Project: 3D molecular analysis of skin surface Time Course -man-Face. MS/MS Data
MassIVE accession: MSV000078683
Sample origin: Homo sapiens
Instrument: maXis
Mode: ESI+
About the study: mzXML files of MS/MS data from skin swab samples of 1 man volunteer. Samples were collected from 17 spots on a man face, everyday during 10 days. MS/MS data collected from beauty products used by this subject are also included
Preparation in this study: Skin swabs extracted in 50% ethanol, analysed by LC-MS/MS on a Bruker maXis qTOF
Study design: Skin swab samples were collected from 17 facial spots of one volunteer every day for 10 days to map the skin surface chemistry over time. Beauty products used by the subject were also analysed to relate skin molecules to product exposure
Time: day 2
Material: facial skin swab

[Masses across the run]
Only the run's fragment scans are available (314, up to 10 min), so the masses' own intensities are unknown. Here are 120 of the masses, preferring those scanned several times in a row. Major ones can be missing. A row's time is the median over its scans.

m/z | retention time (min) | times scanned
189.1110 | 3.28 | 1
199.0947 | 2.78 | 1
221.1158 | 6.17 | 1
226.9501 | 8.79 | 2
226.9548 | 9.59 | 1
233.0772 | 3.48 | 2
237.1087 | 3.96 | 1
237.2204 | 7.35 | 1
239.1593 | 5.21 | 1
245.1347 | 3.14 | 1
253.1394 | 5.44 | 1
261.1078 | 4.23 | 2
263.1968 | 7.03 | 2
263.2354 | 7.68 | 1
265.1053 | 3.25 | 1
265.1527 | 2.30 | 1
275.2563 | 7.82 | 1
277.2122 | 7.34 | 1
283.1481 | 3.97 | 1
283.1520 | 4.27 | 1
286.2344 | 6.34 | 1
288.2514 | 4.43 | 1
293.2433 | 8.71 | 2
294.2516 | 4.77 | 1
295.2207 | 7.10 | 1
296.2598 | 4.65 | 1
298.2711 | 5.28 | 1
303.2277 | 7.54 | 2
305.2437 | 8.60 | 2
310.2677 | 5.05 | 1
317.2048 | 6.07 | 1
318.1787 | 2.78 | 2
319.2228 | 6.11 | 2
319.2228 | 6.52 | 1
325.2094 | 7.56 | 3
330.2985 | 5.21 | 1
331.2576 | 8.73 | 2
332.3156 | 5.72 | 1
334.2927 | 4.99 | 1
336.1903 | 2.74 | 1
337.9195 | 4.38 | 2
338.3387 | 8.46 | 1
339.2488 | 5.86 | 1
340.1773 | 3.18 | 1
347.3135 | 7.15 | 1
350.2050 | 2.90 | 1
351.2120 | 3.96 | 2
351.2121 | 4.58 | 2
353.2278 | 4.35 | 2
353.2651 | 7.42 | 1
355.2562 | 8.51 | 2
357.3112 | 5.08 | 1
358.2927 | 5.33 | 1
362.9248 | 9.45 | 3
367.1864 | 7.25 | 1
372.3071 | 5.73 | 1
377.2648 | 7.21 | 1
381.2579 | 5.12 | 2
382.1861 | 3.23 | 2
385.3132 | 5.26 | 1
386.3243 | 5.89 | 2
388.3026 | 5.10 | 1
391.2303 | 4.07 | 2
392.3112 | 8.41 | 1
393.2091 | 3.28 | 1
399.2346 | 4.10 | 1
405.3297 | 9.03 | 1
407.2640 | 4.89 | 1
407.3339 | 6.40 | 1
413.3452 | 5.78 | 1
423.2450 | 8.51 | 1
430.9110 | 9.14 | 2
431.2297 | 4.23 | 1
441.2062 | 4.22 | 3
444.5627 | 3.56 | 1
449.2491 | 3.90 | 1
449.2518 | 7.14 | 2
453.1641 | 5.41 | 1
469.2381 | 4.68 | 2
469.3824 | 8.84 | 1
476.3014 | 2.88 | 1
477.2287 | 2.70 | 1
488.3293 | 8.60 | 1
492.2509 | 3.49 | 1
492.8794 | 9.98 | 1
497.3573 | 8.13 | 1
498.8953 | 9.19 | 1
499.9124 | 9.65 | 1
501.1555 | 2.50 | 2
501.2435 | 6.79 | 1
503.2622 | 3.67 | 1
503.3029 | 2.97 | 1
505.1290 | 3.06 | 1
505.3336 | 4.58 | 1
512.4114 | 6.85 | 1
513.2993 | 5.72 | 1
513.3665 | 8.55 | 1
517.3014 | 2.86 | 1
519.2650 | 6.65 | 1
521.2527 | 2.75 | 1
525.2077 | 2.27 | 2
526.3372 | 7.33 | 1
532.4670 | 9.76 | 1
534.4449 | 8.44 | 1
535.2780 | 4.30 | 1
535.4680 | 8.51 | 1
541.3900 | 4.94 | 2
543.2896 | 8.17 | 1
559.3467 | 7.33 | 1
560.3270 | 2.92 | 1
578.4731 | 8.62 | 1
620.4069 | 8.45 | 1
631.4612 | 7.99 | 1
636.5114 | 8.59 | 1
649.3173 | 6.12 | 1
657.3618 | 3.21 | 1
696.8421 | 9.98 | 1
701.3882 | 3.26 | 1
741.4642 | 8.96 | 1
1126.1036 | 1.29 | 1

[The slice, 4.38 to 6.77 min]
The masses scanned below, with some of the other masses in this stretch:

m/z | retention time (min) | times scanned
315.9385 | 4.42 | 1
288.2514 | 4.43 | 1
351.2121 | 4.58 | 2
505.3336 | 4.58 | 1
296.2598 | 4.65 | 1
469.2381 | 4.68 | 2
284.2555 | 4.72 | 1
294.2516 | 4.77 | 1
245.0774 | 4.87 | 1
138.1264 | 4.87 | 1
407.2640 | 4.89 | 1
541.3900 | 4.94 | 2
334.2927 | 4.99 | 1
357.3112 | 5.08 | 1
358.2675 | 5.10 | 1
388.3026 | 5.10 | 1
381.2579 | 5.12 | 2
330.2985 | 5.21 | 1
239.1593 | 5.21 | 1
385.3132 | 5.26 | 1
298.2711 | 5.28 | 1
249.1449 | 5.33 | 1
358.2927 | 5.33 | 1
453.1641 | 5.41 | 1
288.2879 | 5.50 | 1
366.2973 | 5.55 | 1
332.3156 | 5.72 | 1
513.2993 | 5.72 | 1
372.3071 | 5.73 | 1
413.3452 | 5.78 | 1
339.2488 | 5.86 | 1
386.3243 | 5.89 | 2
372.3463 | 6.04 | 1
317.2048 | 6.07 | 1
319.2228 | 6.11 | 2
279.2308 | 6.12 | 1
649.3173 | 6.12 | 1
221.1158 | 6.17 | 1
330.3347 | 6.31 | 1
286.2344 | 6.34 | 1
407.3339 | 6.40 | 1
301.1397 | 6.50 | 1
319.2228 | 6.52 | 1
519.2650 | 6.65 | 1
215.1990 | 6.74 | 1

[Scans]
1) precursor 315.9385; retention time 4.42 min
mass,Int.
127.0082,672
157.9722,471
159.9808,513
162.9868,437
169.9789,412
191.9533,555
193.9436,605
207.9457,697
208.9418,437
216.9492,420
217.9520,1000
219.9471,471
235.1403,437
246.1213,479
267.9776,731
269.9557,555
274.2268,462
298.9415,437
Reads as inorganic or metal-containing ion.

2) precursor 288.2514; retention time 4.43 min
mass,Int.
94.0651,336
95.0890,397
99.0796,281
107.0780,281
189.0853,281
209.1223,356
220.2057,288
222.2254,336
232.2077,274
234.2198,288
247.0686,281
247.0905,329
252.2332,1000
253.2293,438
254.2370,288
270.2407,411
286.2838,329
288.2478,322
Best ion formula, uncertain: C16H34NO3+. Some main peaks are unassigned, so the spectrum may be mixed.

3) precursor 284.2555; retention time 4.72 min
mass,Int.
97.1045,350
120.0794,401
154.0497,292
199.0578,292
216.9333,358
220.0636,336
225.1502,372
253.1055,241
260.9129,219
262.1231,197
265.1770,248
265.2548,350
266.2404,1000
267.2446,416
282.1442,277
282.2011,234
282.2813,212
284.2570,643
Best ion formula, uncertain: C17H34NO2+. This scan alone may not settle the call. Some main peaks are unassigned, so the spectrum may be mixed.

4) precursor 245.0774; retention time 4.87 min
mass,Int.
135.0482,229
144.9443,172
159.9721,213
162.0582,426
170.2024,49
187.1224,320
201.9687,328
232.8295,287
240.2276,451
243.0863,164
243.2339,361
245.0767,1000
Best ion formula, uncertain: C12H14NaO4+. Some main peaks are unassigned, so the spectrum may be mixed.

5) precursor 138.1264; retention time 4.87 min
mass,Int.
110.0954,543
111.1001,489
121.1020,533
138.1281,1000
Best ion formula, uncertain: C9H16N+. This scan alone may not settle the call.
Assigned peaks:
  m/z 110.0954 C7H12N+ (C2H4 lost)
  m/z 121.1020 C9H13+ (NH3 lost)
  m/z 138.1281 C9H16N+ precursor
Ranked candidates for C9H15N [M+H]+:
  Triallylamine, C=CCN(CC=C)CC=C 0.26
  none of these 0.74

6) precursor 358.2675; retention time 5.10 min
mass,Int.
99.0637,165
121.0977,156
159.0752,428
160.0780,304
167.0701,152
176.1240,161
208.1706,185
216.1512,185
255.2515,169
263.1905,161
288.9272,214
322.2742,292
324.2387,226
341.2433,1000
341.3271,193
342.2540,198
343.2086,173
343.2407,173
Ion formula C18H36N3O4+; adduct and structure open. This scan alone may not settle the call.

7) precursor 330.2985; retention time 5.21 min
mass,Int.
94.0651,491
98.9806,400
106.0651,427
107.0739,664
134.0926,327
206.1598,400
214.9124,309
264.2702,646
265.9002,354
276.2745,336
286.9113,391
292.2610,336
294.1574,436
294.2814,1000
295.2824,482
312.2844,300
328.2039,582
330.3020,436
Best ion formula, uncertain: C19H40NO3+. This scan alone may not settle the call. Some main peaks are unassigned, so the spectrum may be mixed.

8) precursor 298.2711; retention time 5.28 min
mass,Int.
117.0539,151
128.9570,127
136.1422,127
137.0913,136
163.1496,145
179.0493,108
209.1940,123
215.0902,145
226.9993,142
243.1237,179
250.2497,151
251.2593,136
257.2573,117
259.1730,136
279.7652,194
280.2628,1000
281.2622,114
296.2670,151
Best ion formula, uncertain: C18H36NO2+. Some main peaks are unassigned, so the spectrum may be mixed.

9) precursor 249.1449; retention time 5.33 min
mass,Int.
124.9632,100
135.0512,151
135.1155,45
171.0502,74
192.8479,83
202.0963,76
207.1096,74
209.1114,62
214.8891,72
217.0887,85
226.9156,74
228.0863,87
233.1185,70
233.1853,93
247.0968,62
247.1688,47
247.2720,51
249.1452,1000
Best ion formula, uncertain: C13H22NaO3+. Another ion of the same compound would help confirm this.

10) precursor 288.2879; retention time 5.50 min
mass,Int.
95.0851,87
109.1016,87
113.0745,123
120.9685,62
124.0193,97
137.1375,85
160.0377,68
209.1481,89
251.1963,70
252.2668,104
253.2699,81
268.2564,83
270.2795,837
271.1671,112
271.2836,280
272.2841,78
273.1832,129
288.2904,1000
Best ion formula, uncertain: C17H38NO2+.
Assigned peaks:
  m/z 95.0851 C7H11+
  m/z 109.1016 C8H13+
  m/z 252.2668 C17H34N+ (2 H2O lost)
  m/z 270.2795 C17H36NO+ (H2O lost)
  m/z 288.2904 C17H38NO2+ precursor

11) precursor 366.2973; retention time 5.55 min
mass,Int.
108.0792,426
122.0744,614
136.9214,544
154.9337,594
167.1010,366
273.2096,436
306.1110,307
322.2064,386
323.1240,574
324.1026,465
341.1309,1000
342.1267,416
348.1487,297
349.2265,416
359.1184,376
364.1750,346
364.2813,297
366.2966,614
Ion formula C20H41NNaO3+; adduct and structure open. Another ion of the same compound would help confirm this. Some main peaks are unassigned, so the spectrum may be mixed.

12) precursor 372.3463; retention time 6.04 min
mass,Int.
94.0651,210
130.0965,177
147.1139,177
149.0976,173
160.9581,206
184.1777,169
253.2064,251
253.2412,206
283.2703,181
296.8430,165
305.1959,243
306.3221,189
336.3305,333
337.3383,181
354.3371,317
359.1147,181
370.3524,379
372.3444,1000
Best ion formula, uncertain: C22H46NO3+. This scan alone may not settle the call. Some main peaks are unassigned, so the spectrum may be mixed.

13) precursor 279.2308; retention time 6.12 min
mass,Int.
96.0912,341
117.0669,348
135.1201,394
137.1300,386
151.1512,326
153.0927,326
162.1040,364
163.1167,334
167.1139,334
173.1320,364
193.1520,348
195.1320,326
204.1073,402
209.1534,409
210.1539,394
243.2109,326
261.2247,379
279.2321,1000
Best ion formula, uncertain: C18H31O2+. This scan alone may not settle the call. Some main peaks are unassigned, so the spectrum may be mixed.

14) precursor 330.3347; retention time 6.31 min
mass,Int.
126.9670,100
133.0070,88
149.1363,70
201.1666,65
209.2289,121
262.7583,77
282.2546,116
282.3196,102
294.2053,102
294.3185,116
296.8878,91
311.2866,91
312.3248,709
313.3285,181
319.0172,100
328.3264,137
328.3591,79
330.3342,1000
Best ion formula, uncertain: C20H44NO2+. This scan alone may not settle the call.

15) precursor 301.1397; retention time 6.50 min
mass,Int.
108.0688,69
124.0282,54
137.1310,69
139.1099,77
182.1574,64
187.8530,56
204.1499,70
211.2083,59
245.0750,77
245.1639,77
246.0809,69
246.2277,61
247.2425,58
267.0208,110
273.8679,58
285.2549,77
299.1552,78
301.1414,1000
Best ion formula, uncertain: C16H22NaO4+.

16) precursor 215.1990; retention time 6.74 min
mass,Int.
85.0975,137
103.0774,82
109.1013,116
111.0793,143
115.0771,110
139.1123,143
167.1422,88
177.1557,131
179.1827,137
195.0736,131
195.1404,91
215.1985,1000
Best ion formula, uncertain: C13H27O2+. This scan alone may not settle the call.

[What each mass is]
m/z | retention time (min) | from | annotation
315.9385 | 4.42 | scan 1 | probably an inorganic or metal-containing ion
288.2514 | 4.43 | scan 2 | tentatively C16H34NO3+ (the spectrum may be mixed)
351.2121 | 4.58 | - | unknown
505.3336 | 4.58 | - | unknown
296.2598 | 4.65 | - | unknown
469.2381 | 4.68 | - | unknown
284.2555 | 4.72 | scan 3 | tentatively C17H34NO2+ (the spectrum may be mixed)
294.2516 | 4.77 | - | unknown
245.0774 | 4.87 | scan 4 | tentatively C12H14NaO4+ (the spectrum may be mixed)
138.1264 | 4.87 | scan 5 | tentatively C9H16N+
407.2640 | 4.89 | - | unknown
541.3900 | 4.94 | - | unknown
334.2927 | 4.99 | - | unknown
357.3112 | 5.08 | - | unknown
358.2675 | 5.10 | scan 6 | probably C18H36N3O4+
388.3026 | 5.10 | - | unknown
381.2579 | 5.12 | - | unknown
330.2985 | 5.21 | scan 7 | tentatively C19H40NO3+ (the spectrum may be mixed)
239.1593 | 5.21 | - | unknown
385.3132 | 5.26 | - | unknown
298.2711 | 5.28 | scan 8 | tentatively C18H36NO2+ (the spectrum may be mixed)
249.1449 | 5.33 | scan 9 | tentatively C13H22NaO3+
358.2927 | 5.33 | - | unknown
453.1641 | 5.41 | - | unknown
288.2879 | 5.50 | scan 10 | tentatively C17H38NO2+
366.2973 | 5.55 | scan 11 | probably C20H41NNaO3+ (the spectrum may be mixed)
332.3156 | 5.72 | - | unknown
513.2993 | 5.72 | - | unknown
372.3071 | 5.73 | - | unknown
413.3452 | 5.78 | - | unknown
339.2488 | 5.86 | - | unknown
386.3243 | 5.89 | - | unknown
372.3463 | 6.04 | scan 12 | tentatively C22H46NO3+ (the spectrum may be mixed)
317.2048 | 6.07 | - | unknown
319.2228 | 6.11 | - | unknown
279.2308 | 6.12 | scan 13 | tentatively C18H31O2+ (the spectrum may be mixed)
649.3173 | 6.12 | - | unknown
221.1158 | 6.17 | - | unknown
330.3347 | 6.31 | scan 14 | tentatively C20H44NO2+
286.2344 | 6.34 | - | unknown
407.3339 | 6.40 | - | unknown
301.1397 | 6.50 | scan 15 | tentatively C16H22NaO4+
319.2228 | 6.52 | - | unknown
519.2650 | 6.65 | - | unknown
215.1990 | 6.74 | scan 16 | tentatively C13H27O2+